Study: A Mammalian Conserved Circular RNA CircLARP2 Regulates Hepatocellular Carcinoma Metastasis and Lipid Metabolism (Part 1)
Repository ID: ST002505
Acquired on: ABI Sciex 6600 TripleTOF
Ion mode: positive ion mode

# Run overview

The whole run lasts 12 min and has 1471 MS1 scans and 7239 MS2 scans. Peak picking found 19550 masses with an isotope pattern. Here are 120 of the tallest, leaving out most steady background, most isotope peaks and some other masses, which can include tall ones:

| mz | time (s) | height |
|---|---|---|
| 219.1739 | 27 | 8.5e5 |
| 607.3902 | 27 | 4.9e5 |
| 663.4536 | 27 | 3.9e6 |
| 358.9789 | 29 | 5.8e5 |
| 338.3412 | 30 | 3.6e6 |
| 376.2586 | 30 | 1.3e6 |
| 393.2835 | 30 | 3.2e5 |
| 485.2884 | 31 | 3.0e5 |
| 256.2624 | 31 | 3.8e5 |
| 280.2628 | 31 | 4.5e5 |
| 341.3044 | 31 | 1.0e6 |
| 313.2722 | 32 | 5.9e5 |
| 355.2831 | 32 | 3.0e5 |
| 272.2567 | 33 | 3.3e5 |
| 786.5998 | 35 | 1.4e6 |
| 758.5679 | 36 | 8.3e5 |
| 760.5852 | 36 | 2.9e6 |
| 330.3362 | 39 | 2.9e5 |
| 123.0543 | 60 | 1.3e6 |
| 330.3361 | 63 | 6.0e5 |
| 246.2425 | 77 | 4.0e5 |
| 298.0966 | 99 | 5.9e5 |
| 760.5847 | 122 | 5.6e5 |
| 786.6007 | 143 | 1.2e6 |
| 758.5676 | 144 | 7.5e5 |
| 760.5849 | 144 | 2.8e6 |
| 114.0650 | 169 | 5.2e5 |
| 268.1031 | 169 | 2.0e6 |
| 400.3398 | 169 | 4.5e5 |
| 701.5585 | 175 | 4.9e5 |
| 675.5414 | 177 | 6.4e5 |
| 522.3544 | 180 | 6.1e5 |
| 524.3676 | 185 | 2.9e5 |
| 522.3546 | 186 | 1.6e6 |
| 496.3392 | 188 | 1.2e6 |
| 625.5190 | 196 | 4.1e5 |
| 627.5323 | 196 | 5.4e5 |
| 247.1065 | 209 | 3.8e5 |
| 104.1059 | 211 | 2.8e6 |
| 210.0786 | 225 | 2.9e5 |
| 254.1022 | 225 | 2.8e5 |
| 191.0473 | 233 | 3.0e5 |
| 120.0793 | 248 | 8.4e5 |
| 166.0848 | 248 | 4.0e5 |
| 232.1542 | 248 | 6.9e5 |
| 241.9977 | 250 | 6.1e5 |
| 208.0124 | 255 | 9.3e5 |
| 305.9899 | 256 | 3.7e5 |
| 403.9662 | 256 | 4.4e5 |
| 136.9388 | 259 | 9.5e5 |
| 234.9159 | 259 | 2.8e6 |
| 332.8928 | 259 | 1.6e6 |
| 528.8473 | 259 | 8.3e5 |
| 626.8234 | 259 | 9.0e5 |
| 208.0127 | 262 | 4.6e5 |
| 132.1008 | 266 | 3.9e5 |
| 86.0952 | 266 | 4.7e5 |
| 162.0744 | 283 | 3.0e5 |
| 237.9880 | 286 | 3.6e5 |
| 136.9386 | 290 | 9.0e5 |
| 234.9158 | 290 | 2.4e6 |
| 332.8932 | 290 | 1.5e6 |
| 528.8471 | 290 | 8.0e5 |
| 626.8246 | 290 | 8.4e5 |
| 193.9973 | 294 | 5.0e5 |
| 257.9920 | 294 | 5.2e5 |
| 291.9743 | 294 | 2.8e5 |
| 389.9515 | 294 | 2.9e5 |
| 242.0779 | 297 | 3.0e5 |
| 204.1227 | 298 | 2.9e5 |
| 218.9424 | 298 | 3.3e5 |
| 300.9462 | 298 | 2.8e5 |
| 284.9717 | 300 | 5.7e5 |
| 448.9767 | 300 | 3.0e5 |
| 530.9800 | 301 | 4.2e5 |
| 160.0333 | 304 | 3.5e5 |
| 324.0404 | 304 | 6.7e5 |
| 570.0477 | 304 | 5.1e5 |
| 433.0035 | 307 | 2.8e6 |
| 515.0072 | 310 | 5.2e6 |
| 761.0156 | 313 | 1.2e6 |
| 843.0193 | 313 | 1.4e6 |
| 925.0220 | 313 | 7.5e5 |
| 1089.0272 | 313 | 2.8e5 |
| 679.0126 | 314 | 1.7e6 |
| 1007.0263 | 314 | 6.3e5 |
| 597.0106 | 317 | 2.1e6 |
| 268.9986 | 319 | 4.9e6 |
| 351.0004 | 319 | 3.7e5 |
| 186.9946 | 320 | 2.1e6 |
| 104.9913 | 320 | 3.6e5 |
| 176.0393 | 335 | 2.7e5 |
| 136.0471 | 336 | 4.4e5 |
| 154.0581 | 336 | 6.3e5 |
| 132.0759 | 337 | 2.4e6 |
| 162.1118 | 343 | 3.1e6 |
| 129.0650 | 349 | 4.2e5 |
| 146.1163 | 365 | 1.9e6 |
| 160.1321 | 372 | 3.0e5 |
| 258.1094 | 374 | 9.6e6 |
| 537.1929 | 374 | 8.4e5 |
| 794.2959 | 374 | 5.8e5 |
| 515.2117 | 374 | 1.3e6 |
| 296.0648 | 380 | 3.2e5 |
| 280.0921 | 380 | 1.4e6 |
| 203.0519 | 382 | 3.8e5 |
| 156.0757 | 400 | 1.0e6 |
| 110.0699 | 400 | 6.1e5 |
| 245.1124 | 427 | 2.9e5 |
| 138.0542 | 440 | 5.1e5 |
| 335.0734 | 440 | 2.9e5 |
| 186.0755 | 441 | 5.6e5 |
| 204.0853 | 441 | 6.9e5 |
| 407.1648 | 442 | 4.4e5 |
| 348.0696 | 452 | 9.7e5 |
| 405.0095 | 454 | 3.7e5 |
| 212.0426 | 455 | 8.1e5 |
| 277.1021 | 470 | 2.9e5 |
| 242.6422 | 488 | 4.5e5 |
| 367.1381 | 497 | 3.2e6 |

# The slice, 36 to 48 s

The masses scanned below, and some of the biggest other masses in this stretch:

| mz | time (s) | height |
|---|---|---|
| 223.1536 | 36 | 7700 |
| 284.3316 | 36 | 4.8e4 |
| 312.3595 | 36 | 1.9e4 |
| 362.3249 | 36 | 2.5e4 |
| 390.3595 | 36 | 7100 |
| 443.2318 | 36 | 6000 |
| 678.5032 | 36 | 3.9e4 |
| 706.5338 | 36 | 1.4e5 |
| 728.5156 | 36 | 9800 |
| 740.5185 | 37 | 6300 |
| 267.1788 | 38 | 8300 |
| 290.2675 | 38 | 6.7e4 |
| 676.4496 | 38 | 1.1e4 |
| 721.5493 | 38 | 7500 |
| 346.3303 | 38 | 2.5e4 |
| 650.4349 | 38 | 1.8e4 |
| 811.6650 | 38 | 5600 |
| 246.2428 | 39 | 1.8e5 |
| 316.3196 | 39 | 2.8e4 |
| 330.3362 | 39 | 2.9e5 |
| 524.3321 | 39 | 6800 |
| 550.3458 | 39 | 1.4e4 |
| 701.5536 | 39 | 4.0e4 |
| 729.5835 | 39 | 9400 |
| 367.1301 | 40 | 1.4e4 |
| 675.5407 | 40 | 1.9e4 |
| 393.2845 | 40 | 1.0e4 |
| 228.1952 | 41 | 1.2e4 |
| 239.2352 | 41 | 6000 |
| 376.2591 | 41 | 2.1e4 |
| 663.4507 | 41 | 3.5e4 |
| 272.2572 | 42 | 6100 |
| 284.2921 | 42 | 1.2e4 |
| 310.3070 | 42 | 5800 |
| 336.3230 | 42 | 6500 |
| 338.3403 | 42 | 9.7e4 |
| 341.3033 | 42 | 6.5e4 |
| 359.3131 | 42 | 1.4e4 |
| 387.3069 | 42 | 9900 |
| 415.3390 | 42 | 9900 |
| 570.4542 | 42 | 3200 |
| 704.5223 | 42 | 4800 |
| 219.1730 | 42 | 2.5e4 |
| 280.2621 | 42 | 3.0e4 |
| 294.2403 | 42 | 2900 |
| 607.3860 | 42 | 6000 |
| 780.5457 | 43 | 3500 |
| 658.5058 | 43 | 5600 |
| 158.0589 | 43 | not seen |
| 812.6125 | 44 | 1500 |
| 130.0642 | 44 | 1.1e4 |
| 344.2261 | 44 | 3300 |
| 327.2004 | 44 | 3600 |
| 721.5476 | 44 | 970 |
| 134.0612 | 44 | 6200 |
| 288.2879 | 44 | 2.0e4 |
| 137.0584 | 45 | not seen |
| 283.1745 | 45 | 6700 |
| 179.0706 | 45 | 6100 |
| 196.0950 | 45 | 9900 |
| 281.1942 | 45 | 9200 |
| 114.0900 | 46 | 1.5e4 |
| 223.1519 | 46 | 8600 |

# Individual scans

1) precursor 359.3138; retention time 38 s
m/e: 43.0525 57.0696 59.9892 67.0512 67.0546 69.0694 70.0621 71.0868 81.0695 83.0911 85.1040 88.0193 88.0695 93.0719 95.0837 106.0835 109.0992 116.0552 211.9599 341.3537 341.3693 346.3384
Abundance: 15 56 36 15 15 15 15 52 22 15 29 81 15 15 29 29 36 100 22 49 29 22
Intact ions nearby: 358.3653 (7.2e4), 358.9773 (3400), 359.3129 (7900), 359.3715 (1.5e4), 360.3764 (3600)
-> Composition C21H43O4+; not identified further. The spectrum may be mixed.

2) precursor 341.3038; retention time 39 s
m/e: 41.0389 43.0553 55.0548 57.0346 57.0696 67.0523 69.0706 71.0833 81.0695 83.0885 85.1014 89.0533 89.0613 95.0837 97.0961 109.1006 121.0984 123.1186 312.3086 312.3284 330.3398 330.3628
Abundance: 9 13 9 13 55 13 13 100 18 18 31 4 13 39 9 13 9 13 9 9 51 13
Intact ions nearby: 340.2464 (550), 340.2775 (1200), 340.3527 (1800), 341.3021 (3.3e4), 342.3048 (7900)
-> Composition C21H41O3+; not identified further. This scan alone may not settle the call. Much of the strong signal is not assigned to this ion.

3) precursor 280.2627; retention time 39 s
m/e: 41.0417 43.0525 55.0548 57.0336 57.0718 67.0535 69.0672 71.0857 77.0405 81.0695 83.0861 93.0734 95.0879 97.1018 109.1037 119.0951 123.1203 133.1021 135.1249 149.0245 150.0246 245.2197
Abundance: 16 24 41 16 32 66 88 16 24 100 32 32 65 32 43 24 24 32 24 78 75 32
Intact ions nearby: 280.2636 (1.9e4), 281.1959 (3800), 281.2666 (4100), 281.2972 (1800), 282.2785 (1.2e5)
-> Best ion formula, uncertain: C18H34NO+. Much of the strong signal is not assigned to this ion.

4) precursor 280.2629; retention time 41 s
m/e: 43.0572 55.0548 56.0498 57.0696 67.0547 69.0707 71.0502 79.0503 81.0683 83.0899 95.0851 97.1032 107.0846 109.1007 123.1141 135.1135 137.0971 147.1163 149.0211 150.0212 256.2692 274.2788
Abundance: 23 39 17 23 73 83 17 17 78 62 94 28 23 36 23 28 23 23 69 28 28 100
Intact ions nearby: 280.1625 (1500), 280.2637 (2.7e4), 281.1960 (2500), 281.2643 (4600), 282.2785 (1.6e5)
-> Composition C18H34NO+; not identified further. This scan alone may not settle the call. Much of the strong signal is not assigned to this ion.

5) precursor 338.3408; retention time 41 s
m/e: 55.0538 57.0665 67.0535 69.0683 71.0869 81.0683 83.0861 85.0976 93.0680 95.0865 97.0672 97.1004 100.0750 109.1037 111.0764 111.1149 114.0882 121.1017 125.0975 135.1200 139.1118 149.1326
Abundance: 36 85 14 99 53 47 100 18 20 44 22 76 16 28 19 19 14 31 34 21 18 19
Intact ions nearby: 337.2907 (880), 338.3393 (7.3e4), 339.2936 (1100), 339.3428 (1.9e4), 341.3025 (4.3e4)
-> Composition C22H44NO+; not identified further. This scan alone may not settle the call.

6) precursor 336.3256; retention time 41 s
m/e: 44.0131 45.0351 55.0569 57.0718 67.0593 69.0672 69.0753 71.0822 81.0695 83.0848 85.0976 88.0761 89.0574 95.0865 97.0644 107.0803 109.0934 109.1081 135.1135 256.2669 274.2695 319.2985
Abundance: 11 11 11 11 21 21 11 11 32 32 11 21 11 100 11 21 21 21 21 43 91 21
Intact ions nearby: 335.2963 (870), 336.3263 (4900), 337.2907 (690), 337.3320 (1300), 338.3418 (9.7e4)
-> Best ion formula, uncertain: C22H42NO+. Much of the strong signal is not assigned to this ion.

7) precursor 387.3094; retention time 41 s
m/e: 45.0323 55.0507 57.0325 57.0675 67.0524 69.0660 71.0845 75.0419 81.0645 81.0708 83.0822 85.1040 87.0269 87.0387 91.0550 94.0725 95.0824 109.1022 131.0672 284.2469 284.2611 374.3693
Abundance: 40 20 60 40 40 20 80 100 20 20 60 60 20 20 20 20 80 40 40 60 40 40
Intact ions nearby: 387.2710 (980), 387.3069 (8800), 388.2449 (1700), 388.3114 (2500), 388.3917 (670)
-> Best ion formula, uncertain: C22H43O5+. Much of the strong signal is not assigned to this ion.

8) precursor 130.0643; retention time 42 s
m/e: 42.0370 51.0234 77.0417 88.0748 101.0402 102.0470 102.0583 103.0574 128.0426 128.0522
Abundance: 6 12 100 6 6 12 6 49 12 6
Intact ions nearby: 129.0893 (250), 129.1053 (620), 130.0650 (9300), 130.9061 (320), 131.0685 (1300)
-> Fragments with one fitting formula: 51.0234 C4H3+. Formula: undetermined. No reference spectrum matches.

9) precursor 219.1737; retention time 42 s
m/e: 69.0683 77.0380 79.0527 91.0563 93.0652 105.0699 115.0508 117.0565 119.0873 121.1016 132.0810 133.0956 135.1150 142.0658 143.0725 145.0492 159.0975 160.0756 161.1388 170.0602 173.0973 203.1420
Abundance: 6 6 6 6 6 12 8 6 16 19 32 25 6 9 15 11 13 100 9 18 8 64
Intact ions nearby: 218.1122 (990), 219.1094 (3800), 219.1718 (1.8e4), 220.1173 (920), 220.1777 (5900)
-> Fragments with one fitting formula: 121.1016 C9H13+, 105.0699 C8H9+. Formula: undetermined. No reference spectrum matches.

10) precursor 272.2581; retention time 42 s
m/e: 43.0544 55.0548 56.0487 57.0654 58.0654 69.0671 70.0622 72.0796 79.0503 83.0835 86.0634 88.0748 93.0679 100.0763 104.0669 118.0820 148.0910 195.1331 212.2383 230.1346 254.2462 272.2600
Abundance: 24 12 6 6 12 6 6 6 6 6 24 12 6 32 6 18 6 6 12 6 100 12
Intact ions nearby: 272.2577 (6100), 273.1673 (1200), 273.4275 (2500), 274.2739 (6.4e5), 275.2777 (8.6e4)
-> Composition C16H34NO2+; not identified further. Estimated probability 1.00.
Peak assignments:
- 43.0544 = C3H7+
- 55.0548 = C4H7+
- 56.0487 = C3H6N+
- 58.0654 = C3H8N+
- 72.0796 = C4H10N+
- 88.0748 = C4H10NO+
- 100.0763 = C5H10NO+
- 212.2383 = C14H30N+ (loss of C2H4O2)
- 254.2462 = C16H32NO+ (loss of H2O)
- 272.2600 = precursor

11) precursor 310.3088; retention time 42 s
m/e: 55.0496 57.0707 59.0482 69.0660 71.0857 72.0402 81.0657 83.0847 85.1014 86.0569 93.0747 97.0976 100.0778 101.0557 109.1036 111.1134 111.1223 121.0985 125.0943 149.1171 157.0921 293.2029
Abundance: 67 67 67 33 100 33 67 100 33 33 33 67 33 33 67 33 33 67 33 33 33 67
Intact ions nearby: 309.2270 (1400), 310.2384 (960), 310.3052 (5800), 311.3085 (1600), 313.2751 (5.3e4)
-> Best ion formula, uncertain: C20H40NO+. Much of the strong signal is not assigned to this ion.

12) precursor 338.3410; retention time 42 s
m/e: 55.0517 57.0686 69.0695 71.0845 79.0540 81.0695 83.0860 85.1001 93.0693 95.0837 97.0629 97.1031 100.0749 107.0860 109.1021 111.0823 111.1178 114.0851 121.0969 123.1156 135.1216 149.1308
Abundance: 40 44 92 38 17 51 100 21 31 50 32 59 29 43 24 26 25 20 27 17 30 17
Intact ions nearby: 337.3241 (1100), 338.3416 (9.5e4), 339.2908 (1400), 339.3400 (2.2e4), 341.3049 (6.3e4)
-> Likely the lipid FA 22:1 amide (C22H43NO, [M+H]+). Estimated probability 0.84.
Peak assignments:
- 57.0686 = C4H9+
- 69.0695 = C5H9+
- 71.0845 = C5H11+
- 79.0540 = C6H7+
- 81.0695 = C6H9+
- 83.0860 = C6H11+
- 85.1001 = C6H13+
- 93.0693 = C7H9+
- 100.0749 = C5H10NO+
- 107.0860 = C8H11+
- 109.1021 = C8H13+
- 111.1178 = C8H15+
- 123.1156 = C9H15+

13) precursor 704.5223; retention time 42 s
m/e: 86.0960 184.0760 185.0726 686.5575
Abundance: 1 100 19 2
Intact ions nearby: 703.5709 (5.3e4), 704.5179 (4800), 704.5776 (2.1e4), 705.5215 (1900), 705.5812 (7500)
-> Ion C38H75NO8P+, likely [M+H]+ of C38H74NO8P; structure open. Estimated probability 1.00. Likely class: Glycerophospholipids.
Peak assignments:
- 184.0760 = C12H10NO+

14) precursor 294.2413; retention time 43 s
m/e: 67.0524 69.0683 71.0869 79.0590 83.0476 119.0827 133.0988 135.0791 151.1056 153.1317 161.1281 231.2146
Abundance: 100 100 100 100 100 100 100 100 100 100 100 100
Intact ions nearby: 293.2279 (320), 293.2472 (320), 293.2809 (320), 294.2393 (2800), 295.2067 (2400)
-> Composition C16H33NNaO2+; not identified further. Another ion of the same compound would help confirm this. Estimated probability 0.98.
Peak assignments:
- 71.0869 = C5H11+
- 83.0476 = C3H8NaO+

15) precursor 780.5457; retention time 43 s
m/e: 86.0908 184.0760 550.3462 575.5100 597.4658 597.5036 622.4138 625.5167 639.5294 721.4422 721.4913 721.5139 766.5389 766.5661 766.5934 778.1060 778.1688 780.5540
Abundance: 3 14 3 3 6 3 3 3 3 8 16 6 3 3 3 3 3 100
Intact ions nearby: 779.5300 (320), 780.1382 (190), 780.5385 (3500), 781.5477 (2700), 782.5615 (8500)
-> Best ion formula, uncertain: C44H79NO8P+. This scan alone may not settle the call.

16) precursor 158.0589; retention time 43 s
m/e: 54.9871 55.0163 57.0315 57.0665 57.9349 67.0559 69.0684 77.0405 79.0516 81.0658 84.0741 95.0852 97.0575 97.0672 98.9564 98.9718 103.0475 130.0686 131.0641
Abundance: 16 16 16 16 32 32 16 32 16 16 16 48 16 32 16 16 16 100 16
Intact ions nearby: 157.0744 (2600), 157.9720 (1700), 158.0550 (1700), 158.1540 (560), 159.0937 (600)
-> Best ion formula, uncertain: C10H8NO+. This scan alone may not settle the call. Much of the strong signal is not assigned to this ion.

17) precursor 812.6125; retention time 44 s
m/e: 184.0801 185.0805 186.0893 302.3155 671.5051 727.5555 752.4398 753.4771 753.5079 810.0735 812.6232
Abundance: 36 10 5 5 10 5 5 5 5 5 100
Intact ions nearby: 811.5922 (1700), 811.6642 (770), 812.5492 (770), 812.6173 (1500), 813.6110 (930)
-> Best ion formula, uncertain: C46H87NO8P+. The spectrum may be mixed.

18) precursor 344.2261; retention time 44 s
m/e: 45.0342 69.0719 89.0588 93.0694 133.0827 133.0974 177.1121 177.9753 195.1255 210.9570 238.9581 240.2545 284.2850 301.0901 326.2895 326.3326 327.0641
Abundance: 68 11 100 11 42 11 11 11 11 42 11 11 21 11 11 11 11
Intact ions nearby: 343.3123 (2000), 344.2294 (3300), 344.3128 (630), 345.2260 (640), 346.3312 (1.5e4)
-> Composition C14H34NO8+; not identified further. This scan alone may not settle the call.

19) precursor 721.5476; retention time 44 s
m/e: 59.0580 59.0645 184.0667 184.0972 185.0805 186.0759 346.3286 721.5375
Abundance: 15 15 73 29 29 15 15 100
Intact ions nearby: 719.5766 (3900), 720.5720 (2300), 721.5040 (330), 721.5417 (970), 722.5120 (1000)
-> Best ion formula, uncertain: C38H78N2O8P+. Another ion of the same compound would help confirm this.

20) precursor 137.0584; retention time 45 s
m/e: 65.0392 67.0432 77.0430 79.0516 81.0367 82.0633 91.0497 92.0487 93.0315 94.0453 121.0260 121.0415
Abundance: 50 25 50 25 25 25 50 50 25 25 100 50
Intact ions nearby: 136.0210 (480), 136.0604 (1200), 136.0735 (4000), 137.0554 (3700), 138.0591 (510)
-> Best ion formula, uncertain: C8H9O2+. This scan alone may not settle the call. Much of the strong signal is not assigned to this ion.

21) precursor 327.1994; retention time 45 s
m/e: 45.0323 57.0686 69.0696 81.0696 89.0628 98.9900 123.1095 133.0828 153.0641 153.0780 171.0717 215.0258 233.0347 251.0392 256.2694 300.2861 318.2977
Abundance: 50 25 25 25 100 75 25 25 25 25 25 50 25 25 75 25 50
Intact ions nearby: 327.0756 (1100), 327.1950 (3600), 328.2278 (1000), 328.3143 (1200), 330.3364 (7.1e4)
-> Best ion formula, uncertain: C14H31O8+. This scan alone may not settle the call. Much of the strong signal is not assigned to this ion.

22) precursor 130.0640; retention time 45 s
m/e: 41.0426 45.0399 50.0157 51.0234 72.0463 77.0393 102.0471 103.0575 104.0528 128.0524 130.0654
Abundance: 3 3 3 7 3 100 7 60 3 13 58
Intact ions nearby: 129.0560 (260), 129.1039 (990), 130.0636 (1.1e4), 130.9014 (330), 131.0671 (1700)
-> Composition C9H8N+; not identified further. This scan alone may not settle the call. Estimated probability 0.90.
Peak assignments:
- 51.0234 = C4H3+ (loss of C5H5N)
- 77.0393 = C6H5+ (loss of C3H3N)
- 130.0654 = precursor

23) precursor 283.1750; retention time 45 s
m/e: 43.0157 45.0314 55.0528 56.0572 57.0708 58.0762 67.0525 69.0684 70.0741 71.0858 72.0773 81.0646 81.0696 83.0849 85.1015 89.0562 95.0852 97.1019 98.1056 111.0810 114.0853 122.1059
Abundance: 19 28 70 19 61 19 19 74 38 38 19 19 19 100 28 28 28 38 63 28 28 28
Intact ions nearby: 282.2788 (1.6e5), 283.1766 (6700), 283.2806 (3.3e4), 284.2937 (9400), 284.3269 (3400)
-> Composition C12H27O7+; not identified further. This scan alone may not settle the call. Much of the strong signal is not assigned to this ion. The spectrum may be mixed.

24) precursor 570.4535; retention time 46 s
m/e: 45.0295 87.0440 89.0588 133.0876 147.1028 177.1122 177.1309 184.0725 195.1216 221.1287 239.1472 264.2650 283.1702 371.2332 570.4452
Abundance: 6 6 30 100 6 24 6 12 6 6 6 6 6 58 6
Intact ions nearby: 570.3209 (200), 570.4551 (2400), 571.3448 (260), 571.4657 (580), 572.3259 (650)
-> Composition C29H64NO9+; not identified further. Estimated probability 0.97. Likely class: Organooxygen compounds.
Peak assignments:
- 87.0440 = C4H7O2+
- 89.0588 = C4H9O2+
- 147.1028 = C7H15O3+
- 177.1122 = C8H17O4+
- 195.1216 = C8H19O5+
- 239.1472 = C10H23O6+

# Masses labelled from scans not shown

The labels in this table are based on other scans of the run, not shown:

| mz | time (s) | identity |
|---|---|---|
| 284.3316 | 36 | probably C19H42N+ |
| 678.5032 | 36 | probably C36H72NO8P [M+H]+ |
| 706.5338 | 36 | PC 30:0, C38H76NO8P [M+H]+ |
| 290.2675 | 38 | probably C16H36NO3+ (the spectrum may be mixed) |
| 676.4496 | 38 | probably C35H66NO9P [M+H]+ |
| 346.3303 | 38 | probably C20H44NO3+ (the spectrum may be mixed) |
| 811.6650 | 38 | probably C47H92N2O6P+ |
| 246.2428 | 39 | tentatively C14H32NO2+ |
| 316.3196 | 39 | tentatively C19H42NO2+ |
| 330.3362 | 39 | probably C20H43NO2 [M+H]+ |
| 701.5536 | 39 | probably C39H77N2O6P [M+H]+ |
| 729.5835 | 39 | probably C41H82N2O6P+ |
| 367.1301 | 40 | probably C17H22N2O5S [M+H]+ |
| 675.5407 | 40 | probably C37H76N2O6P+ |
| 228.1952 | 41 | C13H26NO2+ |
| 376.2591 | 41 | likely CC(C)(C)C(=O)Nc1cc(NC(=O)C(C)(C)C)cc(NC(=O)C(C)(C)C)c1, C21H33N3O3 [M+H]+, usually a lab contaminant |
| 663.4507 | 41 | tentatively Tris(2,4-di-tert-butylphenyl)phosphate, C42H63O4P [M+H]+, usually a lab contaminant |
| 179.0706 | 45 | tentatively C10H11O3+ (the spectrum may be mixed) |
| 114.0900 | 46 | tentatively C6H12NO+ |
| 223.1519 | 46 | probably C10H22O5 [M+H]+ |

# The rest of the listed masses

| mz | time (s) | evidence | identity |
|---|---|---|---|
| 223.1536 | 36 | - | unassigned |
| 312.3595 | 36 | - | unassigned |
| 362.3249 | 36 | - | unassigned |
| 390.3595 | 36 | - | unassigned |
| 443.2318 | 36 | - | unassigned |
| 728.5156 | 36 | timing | probably [M+Na]+ of the molecule that gives 706.5338 (PC 30:0) |
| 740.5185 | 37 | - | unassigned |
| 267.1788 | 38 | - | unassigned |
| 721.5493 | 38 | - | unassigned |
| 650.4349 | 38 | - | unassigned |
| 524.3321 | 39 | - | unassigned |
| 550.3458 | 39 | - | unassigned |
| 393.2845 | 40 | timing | probably [M+NH4]+ of the molecule that gives 376.2591 (C21H33N3O3), usually a lab contaminant |
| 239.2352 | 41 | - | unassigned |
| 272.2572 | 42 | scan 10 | C16H34NO2+ |
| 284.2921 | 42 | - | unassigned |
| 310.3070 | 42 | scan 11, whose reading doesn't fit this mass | unassigned |
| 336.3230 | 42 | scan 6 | tentatively C22H42NO+ (the spectrum may be mixed) |
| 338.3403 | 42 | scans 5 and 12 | likely FA 22:1 amide, C22H43NO [M+H]+, usually a lab contaminant |
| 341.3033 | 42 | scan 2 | probably C21H41O3+ (the spectrum may be mixed) |
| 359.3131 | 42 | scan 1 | probably C21H43O4+ (the spectrum may be mixed) |
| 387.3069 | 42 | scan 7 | tentatively C22H43O5+ (the spectrum may be mixed) |
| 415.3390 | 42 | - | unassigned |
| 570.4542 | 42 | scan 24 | C29H64NO9+ |
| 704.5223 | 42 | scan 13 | probably C38H74NO8P [M+H]+ |
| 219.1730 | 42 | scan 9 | unassigned |
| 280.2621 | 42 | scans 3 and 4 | tentatively C18H34NO+ (the spectrum may be mixed) |
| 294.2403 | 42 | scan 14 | probably C16H33NNaO2+ |
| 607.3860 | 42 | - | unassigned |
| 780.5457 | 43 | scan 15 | tentatively C44H79NO8P+ |
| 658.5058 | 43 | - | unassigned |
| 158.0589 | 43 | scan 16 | tentatively C10H8NO+ (the spectrum may be mixed) (not in the survey scan, so doubtful) |
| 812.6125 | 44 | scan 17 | tentatively C46H87NO8P+ (the spectrum may be mixed) |
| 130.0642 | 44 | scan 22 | probably C9H8N+ |
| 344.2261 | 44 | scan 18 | probably C14H34NO8+ |
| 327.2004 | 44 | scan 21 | tentatively C14H31O8+ (the spectrum may be mixed) |
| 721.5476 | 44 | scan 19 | tentatively C38H78N2O8P+ |
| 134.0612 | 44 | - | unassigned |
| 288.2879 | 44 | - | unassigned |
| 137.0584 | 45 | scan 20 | tentatively C8H9O2+ (the spectrum may be mixed) (not in the survey scan, so doubtful) |
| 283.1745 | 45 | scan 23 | probably C12H27O7+ (the spectrum may be mixed) |
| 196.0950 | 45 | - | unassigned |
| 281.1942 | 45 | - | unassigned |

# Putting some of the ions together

- At 36 s, 2 masses probably come from one molecule, PC 30:0 (C38H76NO8P): 706.5338 [M+H]+ and 728.5156 [M+Na]+.
- At 41 s, 2 masses probably come from one molecule, likely CC(C)(C)C(=O)Nc1cc(NC(=O)C(C)(C)C)cc(NC(=O)C(C)(C)C)c1 (C21H33N3O3), usually a lab contaminant: 376.2591 [M+H]+ and 393.2845 [M+NH4]+.